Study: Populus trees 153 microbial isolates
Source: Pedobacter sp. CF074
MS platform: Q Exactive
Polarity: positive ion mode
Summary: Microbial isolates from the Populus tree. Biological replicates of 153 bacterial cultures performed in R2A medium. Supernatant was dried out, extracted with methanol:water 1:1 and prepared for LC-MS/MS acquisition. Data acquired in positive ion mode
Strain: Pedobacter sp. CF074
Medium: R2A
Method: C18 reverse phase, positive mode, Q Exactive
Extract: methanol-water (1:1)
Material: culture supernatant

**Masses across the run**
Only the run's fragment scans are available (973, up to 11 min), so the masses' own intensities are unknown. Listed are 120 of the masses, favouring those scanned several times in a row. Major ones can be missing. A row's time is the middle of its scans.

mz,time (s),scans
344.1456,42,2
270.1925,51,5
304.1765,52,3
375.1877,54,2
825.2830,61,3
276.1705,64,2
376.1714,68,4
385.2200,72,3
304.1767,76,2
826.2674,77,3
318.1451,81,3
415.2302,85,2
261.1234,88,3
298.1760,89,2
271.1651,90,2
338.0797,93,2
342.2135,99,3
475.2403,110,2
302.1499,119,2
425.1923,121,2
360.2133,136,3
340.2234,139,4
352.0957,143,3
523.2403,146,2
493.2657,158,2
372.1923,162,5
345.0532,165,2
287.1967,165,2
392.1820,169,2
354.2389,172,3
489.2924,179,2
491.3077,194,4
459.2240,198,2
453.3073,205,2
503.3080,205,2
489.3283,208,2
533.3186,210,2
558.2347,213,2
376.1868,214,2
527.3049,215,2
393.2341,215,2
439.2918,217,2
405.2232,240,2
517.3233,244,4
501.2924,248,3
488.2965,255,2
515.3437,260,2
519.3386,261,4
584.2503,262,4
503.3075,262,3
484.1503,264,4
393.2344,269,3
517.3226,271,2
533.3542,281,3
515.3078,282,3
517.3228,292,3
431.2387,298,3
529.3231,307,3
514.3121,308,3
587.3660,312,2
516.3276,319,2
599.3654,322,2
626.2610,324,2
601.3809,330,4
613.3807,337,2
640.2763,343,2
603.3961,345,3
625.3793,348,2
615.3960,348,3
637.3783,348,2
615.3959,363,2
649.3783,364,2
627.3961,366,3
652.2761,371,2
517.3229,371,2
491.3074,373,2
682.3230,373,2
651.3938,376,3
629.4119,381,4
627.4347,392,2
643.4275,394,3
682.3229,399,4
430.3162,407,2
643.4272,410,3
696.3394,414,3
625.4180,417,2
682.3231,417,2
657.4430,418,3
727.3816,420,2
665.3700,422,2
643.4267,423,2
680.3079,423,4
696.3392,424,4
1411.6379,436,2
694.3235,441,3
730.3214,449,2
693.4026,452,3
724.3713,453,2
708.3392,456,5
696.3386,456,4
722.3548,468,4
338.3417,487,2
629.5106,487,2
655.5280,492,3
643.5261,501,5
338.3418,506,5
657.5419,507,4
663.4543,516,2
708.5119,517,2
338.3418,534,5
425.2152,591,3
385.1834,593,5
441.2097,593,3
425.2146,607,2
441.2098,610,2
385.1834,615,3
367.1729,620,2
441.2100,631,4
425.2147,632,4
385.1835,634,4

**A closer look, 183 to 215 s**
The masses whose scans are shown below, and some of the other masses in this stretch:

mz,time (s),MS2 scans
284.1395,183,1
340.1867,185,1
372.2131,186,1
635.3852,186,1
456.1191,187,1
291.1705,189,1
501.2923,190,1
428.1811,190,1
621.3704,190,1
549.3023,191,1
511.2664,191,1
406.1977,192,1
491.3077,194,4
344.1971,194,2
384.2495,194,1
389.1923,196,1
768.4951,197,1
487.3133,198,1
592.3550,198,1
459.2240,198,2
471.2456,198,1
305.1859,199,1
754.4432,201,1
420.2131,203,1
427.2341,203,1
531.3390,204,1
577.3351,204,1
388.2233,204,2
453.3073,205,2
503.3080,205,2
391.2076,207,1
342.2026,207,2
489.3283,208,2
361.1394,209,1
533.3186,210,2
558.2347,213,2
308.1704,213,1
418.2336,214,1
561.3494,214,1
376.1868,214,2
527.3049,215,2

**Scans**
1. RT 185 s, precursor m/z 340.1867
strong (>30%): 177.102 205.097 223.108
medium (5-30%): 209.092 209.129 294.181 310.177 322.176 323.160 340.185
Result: Likely formula C16H25N3O5 ([M+H]+, ion C16H26N3O5+). (p = 0.83).
Peak assignments:
m/z 340.185 precursor
m/z 323.160 C16H23N2O5+ (NH3 lost)
m/z 322.176 C16H24N3O4+ (H2O lost)
m/z 310.177 C15H24N3O4+ (CH2O lost)
m/z 294.181 C15H24N3O3+ (CH2O2 lost)
m/z 223.108 C11H15N2O3+
m/z 209.129 C11H17N2O2+
m/z 209.092 C10H13N2O3+
m/z 205.097 C11H13N2O2+
m/z 177.102 C10H13N2O+

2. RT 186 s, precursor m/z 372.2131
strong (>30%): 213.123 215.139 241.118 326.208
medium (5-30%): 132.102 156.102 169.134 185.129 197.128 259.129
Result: Likely formula C17H29N3O6 ([M+H]+, ion C17H30N3O6+). (p = 0.95). Class: Carboxylic acids and derivatives.
Peak assignments:
m/z 326.208 C16H28N3O4+ (CH2O2 lost)
m/z 259.129 C11H19N2O5+
m/z 241.118 C11H17N2O4+
m/z 215.139 C10H19N2O3+
m/z 213.123 C10H17N2O3+
m/z 197.128 C10H17N2O2+
m/z 185.129 C9H17N2O2+
m/z 169.134 C9H17N2O+
m/z 156.102 C8H14NO2+
m/z 132.102 C6H14NO2+

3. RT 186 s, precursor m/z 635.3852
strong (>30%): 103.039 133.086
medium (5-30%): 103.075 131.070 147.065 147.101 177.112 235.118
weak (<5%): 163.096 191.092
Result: [M+H]+ of C28H58O15; a weak lead is HO-PEG14-OH, OCCOCCOCCOCCOCCOCCOCCOCCOCCOCCOCCOCCOCCOCCO or something close to it. (p = 0.69). Class: Organooxygen compounds.
Peak assignments:
m/z 235.118 C10H19O6+
m/z 191.092 C8H15O5+
m/z 177.112 C8H17O4+
m/z 163.096 C7H15O4+
m/z 147.101 C7H15O3+
m/z 147.065 C6H11O4+
m/z 133.086 C6H13O3+
m/z 131.070 C6H11O3+
m/z 103.075 C5H11O2+
m/z 103.039 C4H7O3+
Candidates for C28H58O15 [M+H]+, with the chance of each:
HO-PEG14-OH, OCCOCCOCCOCCOCCOCCOCCOCCOCCOCCOCCOCCOCCOCCO, p=0.31
COCCOCCOCCOCCOCCOCCOCCOCCOCCOCCOCCOCCOCC(O)CO, p=0.06
not listed, p=0.63

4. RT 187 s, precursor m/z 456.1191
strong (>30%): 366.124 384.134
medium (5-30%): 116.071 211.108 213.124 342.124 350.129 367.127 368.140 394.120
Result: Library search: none. Tentative formulas, best first: C25H18N3O6+, score 0.81. Top candidate: [M+H]+ of C25H17N3O6. Assuming C25H18N3O6+: fragments: 394.120 C24H16N3O3+, 384.134 C23H18N3O3+, 368.140 C23H18N3O2+, 366.124 C23H16N3O2+, 350.129 C23H16N3O+, 342.124 C21H16N3O2+.

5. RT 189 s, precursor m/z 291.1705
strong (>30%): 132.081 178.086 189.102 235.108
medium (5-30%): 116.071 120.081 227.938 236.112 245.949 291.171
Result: Likely formula C16H22N2O3 ([M+H]+, ion C16H23N2O3+). (p = 0.87).
Peak assignments:
m/z 291.171 precursor
m/z 235.108 C12H15N2O3+ (C4H8 lost)
m/z 189.102 C11H13N2O+
m/z 178.086 C10H12NO2+
m/z 132.081 C9H10N+
m/z 120.081 C8H10N+
m/z 116.071 C5H10NO2+

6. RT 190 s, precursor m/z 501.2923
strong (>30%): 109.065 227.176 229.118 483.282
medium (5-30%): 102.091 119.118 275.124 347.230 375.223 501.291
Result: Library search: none. Tentative formulas, best first: C23H41N4O8+, score 0.79. Top candidate: [M+H]+ of C23H40N4O8. Assuming C23H41N4O8+: fragments: 483.282 C23H39N4O7+, 375.223 C16H31N4O6+, 347.230 C15H31N4O5+, 275.124 C11H19N2O6+, 229.118 C10H17N2O4+, 227.176 C12H23N2O2+, 119.118 C5H15N2O+, 109.065 C7H9O+, 102.091 C5H12NO+. Precursor loses H2O to 483.282.

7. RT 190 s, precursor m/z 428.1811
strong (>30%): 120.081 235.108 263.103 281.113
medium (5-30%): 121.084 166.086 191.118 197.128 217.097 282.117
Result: [M+H]+ of C22H25N3O6; a weak lead is Phe-Asp-Phe, NC(Cc1ccccc1)C(=O)NC(CC(=O)O)C(=O)NC(Cc1ccccc1)C(=O)O or something close to it. (p = 0.64).
Peak assignments:
m/z 281.113 C13H17N2O5+
m/z 263.103 C13H15N2O4+
m/z 235.108 C12H15N2O3+
m/z 217.097 C12H13N2O2+
m/z 197.128 C10H17N2O2+
m/z 191.118 C11H15N2O+
m/z 166.086 C9H12NO2+
m/z 120.081 C8H10N+

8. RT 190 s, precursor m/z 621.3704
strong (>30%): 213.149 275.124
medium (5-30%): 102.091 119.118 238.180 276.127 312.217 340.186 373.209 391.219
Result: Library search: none. Tentative formulas, best first: C28H53N4O11+, score 0.26. By mass alone: 119.118 C5H15N2O+, 102.091 C5H12NO+.

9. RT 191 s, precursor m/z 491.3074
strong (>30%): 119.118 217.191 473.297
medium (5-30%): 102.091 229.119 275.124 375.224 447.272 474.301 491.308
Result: Likely formula C22H42N4O8 ([M+H]+, ion C22H43N4O8+). (p = 1.00). Class: Fatty Acyls.
Peak assignments:
m/z 491.308 precursor
m/z 473.297 C22H41N4O7+ (H2O lost)
m/z 375.224 C16H31N4O6+
m/z 275.124 C11H19N2O6+
m/z 229.119 C10H17N2O4+
m/z 217.191 C11H25N2O2+
m/z 119.118 C5H15N2O+
m/z 102.091 C5H12NO+

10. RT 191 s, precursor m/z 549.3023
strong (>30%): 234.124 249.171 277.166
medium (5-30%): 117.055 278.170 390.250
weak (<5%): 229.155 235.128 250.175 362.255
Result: Best ion formula, uncertain: C26H41N6O7+. A better scan would help confirm this. (p = 0.65).
Peak assignments:
m/z 362.255 C19H32N5O2+
m/z 277.166 C14H21N4O2+
m/z 249.171 C13H21N4O+
m/z 234.124 C12H16N3O2+
m/z 229.155 C11H21N2O3+
m/z 117.055 C5H9O3+

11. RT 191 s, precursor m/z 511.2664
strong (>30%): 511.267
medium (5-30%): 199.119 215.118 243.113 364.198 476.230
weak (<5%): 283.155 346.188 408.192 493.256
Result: Likely formula C26H34N6O5 ([M+H]+, ion C26H35N6O5+). (p = 0.99). Class: Polypeptides.
Peak assignments:
m/z 511.267 precursor
m/z 493.256 C26H33N6O4+ (H2O lost)
m/z 476.230 C26H30N5O4+ (H2O + NH3 lost)
m/z 408.192 C23H26N3O4+
m/z 364.198 C17H26N5O4+
m/z 346.188 C17H24N5O3+
m/z 283.155 C16H19N4O+
m/z 243.113 C14H15N2O2+
m/z 215.118 C13H15N2O+
m/z 199.119 C8H15N4O2+

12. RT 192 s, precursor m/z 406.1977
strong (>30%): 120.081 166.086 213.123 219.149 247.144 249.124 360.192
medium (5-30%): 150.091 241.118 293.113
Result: Likely formula C20H27N3O6 ([M+H]+, ion C20H28N3O6+). (p = 0.97).
Peak assignments:
m/z 360.192 C19H26N3O4+ (CH2O2 lost)
m/z 293.113 C14H17N2O5+
m/z 249.124 C13H17N2O3+
m/z 247.144 C14H19N2O2+
m/z 241.118 C11H17N2O4+
m/z 219.149 C13H19N2O+
m/z 213.123 C10H17N2O3+
m/z 166.086 C9H12NO2+
m/z 150.091 C9H12NO+
m/z 120.081 C8H10N+

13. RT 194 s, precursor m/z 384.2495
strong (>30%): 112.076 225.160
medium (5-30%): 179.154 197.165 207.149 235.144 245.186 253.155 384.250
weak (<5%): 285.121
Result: Likely formula C19H33N3O5 ([M+H]+, ion C19H34N3O5+). (p = 0.99). Class: Carboxylic acids and derivatives.
Peak assignments:
m/z 384.250 precursor
m/z 253.155 C13H21N2O3+
m/z 245.186 C12H25N2O3+
m/z 235.144 C13H19N2O2+
m/z 225.160 C12H21N2O2+
m/z 207.149 C12H19N2O+
m/z 197.165 C11H21N2O+
m/z 179.154 C11H19N2+
m/z 112.076 C6H10NO+

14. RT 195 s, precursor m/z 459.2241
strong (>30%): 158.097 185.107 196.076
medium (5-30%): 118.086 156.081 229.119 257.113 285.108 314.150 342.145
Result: Likely formula C23H30N4O6 ([M+H]+, ion C23H31N4O6+). (p = 1.00). Class: Carboxylic acids and derivatives.
Peak assignments:
m/z 342.145 C18H20N3O4+
m/z 314.150 C17H20N3O3+
m/z 285.108 C12H17N2O6+
m/z 257.113 C11H17N2O5+
m/z 229.119 C10H17N2O4+
m/z 196.076 C13H10NO+
m/z 185.107 C12H13N2+
m/z 158.097 C11H12N+
m/z 156.081 C11H10N+
m/z 118.086 C5H12NO2+

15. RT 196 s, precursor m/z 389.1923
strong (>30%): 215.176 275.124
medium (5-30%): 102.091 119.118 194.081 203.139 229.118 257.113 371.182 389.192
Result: Likely formula C17H28N2O8 ([M+H]+, ion C17H29N2O8+). (p = 0.96).
Peak assignments:
m/z 389.192 precursor
m/z 371.182 C17H27N2O7+ (H2O lost)
m/z 275.124 C11H19N2O6+
m/z 257.113 C11H17N2O5+
m/z 229.118 C10H17N2O4+
m/z 215.176 C11H23N2O2+
m/z 203.139 C9H19N2O3+
m/z 194.081 C10H12NO3+
m/z 119.118 C5H15N2O+
m/z 102.091 C5H12NO+

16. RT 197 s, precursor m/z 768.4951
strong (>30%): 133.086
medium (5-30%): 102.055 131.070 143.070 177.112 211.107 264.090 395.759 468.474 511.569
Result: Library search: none. No confident formula. By mass alone: 143.070 C7H11O3+, 133.086 C6H13O3+, 131.070 C6H11O3+, 102.055 C4H8NO2+. Commonly read as 133.086 (polyethylene glycol unit), though other structures fit.

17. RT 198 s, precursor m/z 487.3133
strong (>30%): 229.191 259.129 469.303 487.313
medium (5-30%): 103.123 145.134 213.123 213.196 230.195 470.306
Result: Likely formula C23H42N4O7 ([M+H]+, ion C23H43N4O7+). (p = 0.84).
Peak assignments:
m/z 487.313 precursor
m/z 469.303 C23H41N4O6+ (H2O lost)
m/z 259.129 C11H19N2O5+
m/z 229.191 C12H25N2O2+
m/z 213.196 C12H25N2O+
m/z 213.123 C10H17N2O3+
m/z 145.134 C7H17N2O+
m/z 103.123 C5H15N2+

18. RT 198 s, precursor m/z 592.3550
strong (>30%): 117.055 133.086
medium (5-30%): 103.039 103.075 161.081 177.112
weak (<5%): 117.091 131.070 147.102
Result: Likely formula C25H50O14 ([M+NH4]+, ion C25H54NO14+). (p = 0.95). Class: Carboxylic acids and derivatives.
Peak assignments:
m/z 177.112 C8H17O4+
m/z 161.081 C7H13O4+
m/z 147.102 C7H15O3+
m/z 133.086 C6H13O3+
m/z 117.055 C5H9O3+
m/z 103.075 C5H11O2+
m/z 103.039 C4H7O3+
Candidates for C25H50O14 [M+NH4]+, with the chance of each:
COC(=O)COCCOCCOCCOCCOCCOCCOCCOCCOCCOCCOCCO, p=0.52
not listed, p=0.48

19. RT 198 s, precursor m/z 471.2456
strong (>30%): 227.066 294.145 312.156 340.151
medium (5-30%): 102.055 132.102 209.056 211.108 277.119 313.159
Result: Best ion formula, uncertain: C21H35N4O8+. (p = 0.58).
Peak assignments:
m/z 340.151 C15H22N3O6+
m/z 312.156 C14H22N3O5+
m/z 294.145 C14H20N3O4+
m/z 277.119 C14H17N2O4+
m/z 227.066 C9H11N2O5+
m/z 211.108 C10H15N2O3+
m/z 209.056 C9H9N2O4+
m/z 132.102 C6H14NO2+
m/z 102.055 C4H8NO2+

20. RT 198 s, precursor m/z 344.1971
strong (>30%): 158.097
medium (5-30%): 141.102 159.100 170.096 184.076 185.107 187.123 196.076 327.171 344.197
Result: Likely formula C19H25N3O3 ([M+H]+, ion C19H26N3O3+). (p = 1.00). Class: Carboxylic acids and derivatives.
Peak assignments:
m/z 344.197 precursor
m/z 327.171 C19H23N2O3+ (NH3 lost)
m/z 196.076 C13H10NO+
m/z 187.123 C12H15N2+
m/z 185.107 C12H13N2+
m/z 184.076 C12H10NO+
m/z 170.096 C12H12N+
m/z 158.097 C11H12N+
m/z 141.102 C7H13N2O+
Candidates for C19H25N3O3 [M+H]+, with the chance of each:
CCC(C)C(NC(=O)C1Cc2c([nH]c3ccccc23)C(C)N1)C(=O)O (in silico), p=0.11
CC(C)CC(NC(=O)C1Cc2c([nH]c3ccccc23)C(C)N1)C(=O)O (in silico), p=0.03
not listed, p=0.86

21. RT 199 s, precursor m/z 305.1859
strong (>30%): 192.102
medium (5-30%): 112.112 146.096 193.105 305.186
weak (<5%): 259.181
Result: Likely formula C17H24N2O3 ([M+H]+, ion C17H25N2O3+). (p = 0.77). Class: Carboxylic acids and derivatives.
Peak assignments:
m/z 305.186 precursor
m/z 192.102 C11H14NO2+
m/z 146.096 C10H12N+
m/z 112.112 C7H14N+

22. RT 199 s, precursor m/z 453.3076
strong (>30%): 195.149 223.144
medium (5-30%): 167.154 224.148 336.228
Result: Likely formula C23H40N4O5 ([M+H]+, ion C23H41N4O5+). (p = 0.73).
Peak assignments:
m/z 336.228 C18H30N3O3+
m/z 223.144 C12H19N2O2+
m/z 195.149 C11H19N2O+
m/z 167.154 C10H19N2+

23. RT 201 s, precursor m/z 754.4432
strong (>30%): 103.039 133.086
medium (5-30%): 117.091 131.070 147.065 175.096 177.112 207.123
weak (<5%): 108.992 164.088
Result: Likely formula C32H64O18 ([M+NH4]+, ion C32H68NO18+). (p = 0.86).
Peak assignments:
m/z 207.123 C9H19O5+
m/z 177.112 C8H17O4+
m/z 175.096 C8H15O4+
m/z 147.065 C6H11O4+
m/z 133.086 C6H13O3+
m/z 131.070 C6H11O3+
m/z 117.091 C6H13O2+
m/z 103.039 C4H7O3+

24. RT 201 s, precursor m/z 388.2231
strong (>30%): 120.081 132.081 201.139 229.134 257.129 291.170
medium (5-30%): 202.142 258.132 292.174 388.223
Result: Likely formula C21H29N3O4 ([M+H]+, ion C21H30N3O4+). (p = 0.87). Class: Carboxylic acids and derivatives.
Peak assignments:
m/z 388.223 precursor
m/z 291.170 C16H23N2O3+ (C5H7NO lost)
m/z 257.129 C15H17N2O2+
m/z 229.134 C14H17N2O+
m/z 201.139 C13H17N2+
m/z 132.081 C9H10N+
m/z 120.081 C8H10N+

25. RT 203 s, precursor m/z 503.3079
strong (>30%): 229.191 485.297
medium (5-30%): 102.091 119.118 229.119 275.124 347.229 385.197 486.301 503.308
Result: Likely formula C23H42N4O8 ([M+H]+, ion C23H43N4O8+). (p = 1.00). Class: Fatty Acyls.
Peak assignments:
m/z 503.308 precursor
m/z 485.297 C23H41N4O7+ (H2O lost)
m/z 385.197 C18H29N2O7+
m/z 347.229 C15H31N4O5+
m/z 275.124 C11H19N2O6+
m/z 229.191 C12H25N2O2+
m/z 229.119 C10H17N2O4+
m/z 119.118 C5H15N2O+
m/z 102.091 C5H12NO+

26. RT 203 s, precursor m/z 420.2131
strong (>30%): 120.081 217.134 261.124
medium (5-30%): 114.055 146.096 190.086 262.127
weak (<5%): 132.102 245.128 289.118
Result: Likely formula C21H29N3O6 ([M+H]+, ion C21H30N3O6+). (p = 0.89).
Peak assignments:
m/z 261.124 C14H17N2O3+
m/z 217.134 C13H17N2O+
m/z 190.086 C11H12NO2+
m/z 146.096 C10H12N+
m/z 120.081 C8H10N+
m/z 114.055 C5H8NO2+

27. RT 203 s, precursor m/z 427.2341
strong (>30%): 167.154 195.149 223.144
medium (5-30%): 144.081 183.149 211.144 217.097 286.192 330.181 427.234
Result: Best ion formula, uncertain: C23H31N4O4+. (p = 0.65).
Peak assignments:
m/z 427.234 precursor
m/z 330.181 C18H24N3O3+ (C5H7NO lost)
m/z 286.192 C17H24N3O+
m/z 223.144 C12H19N2O2+
m/z 217.097 C12H13N2O2+
m/z 211.144 C11H19N2O2+
m/z 195.149 C11H19N2O+
m/z 183.149 C10H19N2O+
m/z 167.154 C10H19N2+
m/z 144.081 C10H10N+

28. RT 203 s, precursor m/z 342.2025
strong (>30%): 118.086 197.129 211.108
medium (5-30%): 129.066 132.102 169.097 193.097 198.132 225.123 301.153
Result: Likely formula C16H27N3O5 ([M+H]+, ion C16H28N3O5+). (p = 0.81).
Peak assignments:
m/z 225.123 C11H17N2O3+
m/z 211.108 C10H15N2O3+
m/z 197.129 C10H17N2O2+
m/z 193.097 C10H13N2O2+
m/z 169.097 C8H13N2O2+
m/z 132.102 C6H14NO2+
m/z 129.066 C5H9N2O2+
m/z 118.086 C5H12NO2+

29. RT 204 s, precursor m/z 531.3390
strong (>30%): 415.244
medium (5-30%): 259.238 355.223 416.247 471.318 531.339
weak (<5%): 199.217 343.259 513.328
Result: Likely formula C25H46N4O8 ([M+H]+, ion C25H47N4O8+). (p = 0.94). Class: Fatty Acyls.
Peak assignments:
m/z 531.339 precursor
m/z 471.318 C23H43N4O6+ (C2H4O2 lost)
m/z 415.244 C20H35N2O7+
m/z 355.223 C18H31N2O5+
m/z 343.259 C18H35N2O4+
m/z 259.238 C14H31N2O2+
m/z 199.217 C12H27N2+

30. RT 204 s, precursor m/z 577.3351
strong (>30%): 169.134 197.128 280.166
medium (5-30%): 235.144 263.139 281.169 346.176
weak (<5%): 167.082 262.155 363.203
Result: Best ion formula, uncertain: C28H45N6O7+. (p = 0.54).
Peak assignments:
m/z 346.176 C18H24N3O4+
m/z 280.166 C14H22N3O3+
m/z 263.139 C14H19N2O3+
m/z 262.155 C14H20N3O2+
m/z 235.144 C13H19N2O2+
m/z 197.128 C10H17N2O2+
m/z 169.134 C9H17N2O+
m/z 167.082 C8H11N2O2+

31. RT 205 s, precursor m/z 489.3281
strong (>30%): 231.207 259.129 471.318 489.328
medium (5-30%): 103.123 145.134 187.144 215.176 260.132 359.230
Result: Likely formula C23H44N4O7 ([M+H]+, ion C23H45N4O7+). (p = 0.98). Class: Fatty Acyls.
Peak assignments:
m/z 489.328 precursor
m/z 471.318 C23H43N4O6+ (H2O lost)
m/z 359.230 C16H31N4O5+
m/z 259.129 C11H19N2O5+
m/z 231.207 C12H27N2O2+
m/z 215.176 C11H23N2O2+
m/z 187.144 C9H19N2O2+
m/z 145.134 C7H17N2O+
m/z 103.123 C5H15N2+

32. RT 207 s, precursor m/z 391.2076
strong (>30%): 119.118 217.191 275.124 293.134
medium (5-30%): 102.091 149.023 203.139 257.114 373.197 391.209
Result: Likely formula C17H30N2O8 ([M+H]+, ion C17H31N2O8+). (p = 0.99).
Peak assignments:
m/z 391.209 precursor
m/z 373.197 C17H29N2O7+ (H2O lost)
m/z 293.134 C11H21N2O7+ (C6H10O lost)
m/z 275.124 C11H19N2O6+
m/z 257.114 C11H17N2O5+
m/z 217.191 C11H25N2O2+
m/z 203.139 C9H19N2O3+
m/z 149.023 C8H5O3+
m/z 119.118 C5H15N2O+
m/z 102.091 C5H12NO+

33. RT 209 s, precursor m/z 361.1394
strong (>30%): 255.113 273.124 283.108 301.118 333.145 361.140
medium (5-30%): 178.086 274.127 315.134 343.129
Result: Likely formula C18H20N2O6 ([M+H]+, ion C18H21N2O6+). (p = 0.97).
Peak assignments:
m/z 361.140 precursor
m/z 343.129 C18H19N2O5+ (H2O lost)
m/z 333.145 C17H21N2O5+ (CO lost)
m/z 315.134 C17H19N2O4+ (CH2O2 lost)
m/z 301.118 C16H17N2O4+ (C2H4O2 lost)
m/z 283.108 C16H15N2O3+ (C2H6O3 lost)
m/z 273.124 C15H17N2O3+ (C3H4O3 lost)
m/z 255.113 C15H15N2O2+
m/z 178.086 C10H12NO2+
Candidates for C18H20N2O6 [M+H]+, with the chance of each:
CC1=C(CCC(=O)O)C(=Cc2[nH]c(C=O)c(C)c2CCC(=O)O)NC1=O (in silico), p=0.09
Cc1c(-c2[nH]c(C=O)c(CCC(=O)O)c2C)[nH]c(C=O)c1CCC(=O)O (in silico), p=0.03
Cc1c(C=O)[nH]c(-c2[nH]c(C=O)c(C)c2CCC(=O)O)c1CCC(=O)O (in silico), p=0.03
not listed, p=0.85

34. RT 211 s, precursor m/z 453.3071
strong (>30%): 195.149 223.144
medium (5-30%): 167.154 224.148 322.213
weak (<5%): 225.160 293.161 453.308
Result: Likely formula C23H40N4O5 ([M+H]+, ion C23H41N4O5+). (p = 0.71).
Peak assignments:
m/z 453.308 precursor
m/z 322.213 C17H28N3O3+
m/z 293.161 C14H21N4O3+
m/z 223.144 C12H19N2O2+
m/z 195.149 C11H19N2O+
m/z 167.154 C10H19N2+

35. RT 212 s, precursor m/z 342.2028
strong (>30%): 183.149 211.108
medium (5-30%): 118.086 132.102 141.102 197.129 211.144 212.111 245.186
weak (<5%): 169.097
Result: Best ion formula, uncertain: C16H28N3O5+. A better scan would help confirm this. (p = 0.74).
Peak assignments:
m/z 245.186 C12H25N2O3+ (C4H3NO2 lost)
m/z 211.144 C11H19N2O2+
m/z 211.108 C10H15N2O3+
m/z 197.129 C10H17N2O2+
m/z 183.149 C10H19N2O+
m/z 169.097 C8H13N2O2+
m/z 141.102 C7H13N2O+
m/z 132.102 C6H14NO2+
m/z 118.086 C5H12NO2+

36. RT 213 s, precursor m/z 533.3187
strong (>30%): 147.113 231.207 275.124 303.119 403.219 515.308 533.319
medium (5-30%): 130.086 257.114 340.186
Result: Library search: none. Tentative formulas, best first: C24H45N4O9+, score 0.82. Top candidate: [M+H]+ of C24H44N4O9. Assuming C24H45N4O9+: peaks explained: 515.308 C24H43N4O8+, 403.219 C17H31N4O7+, 340.186 C16H26N3O5+, 303.119 C12H19N2O7+, 275.124 C11H19N2O6+, 257.114 C11H17N2O5+, 231.207 C12H27N2O2+, 147.113 C6H15N2O2+, 130.086 C6H12NO2+. Precursor loses H2O to 515.308.

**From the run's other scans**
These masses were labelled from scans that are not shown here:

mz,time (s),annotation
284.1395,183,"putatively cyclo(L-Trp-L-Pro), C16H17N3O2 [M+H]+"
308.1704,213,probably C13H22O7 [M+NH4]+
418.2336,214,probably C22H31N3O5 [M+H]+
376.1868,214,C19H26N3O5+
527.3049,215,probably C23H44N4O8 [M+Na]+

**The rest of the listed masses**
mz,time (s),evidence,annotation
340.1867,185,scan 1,probably C16H25N3O5 [M+H]+
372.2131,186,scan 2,probably C17H29N3O6 [M+H]+
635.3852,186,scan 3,"tentatively HO-PEG14-OH or an isomer, C28H58O15 [M+H]+, usually a lab contaminant"
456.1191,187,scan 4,unassigned
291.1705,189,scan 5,probably C16H22N2O3 [M+H]+
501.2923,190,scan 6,unassigned
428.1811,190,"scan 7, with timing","tentatively Phe-Asp-Phe or an isomer, C22H25N3O6 [M+H]+, though it may just be [M+Na]+ of the molecule that gives 406.1977 (C20H27N3O6)"
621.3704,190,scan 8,unassigned
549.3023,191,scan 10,tentatively C26H41N6O7+
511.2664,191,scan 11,probably C26H34N6O5 [M+H]+
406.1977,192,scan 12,probably C20H27N3O6 [M+H]+
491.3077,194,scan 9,probably C22H42N4O8 [M+H]+
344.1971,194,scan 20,probably C19H25N3O3 [M+H]+
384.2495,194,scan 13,probably C19H33N3O5 [M+H]+
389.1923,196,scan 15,probably C17H28N2O8 [M+H]+
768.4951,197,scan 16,unassigned
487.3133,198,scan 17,probably C23H42N4O7 [M+H]+
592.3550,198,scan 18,probably C25H50O14 [M+NH4]+
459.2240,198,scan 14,probably C23H30N4O6 [M+H]+
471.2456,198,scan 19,tentatively C21H35N4O8+
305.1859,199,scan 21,probably C17H24N2O3 [M+H]+
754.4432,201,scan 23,probably C32H64O18 [M+NH4]+
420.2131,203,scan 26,probably C21H29N3O6 [M+H]+
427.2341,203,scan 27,tentatively C23H31N4O4+
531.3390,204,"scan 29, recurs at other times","probably C25H46N4O8 [M+H]+ (perhaps background, or a peak's tail)"
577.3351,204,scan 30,tentatively C28H45N6O7+
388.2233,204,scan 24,probably C21H29N3O4 [M+H]+
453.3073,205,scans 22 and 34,probably C23H40N4O5 [M+H]+
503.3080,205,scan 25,probably C23H42N4O8 [M+H]+
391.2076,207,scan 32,probably C17H30N2O8 [M+H]+
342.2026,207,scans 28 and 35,probably C16H27N3O5 [M+H]+
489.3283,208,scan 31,probably C23H44N4O7 [M+H]+
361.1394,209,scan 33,probably C18H20N2O6 [M+H]+
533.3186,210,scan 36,unassigned
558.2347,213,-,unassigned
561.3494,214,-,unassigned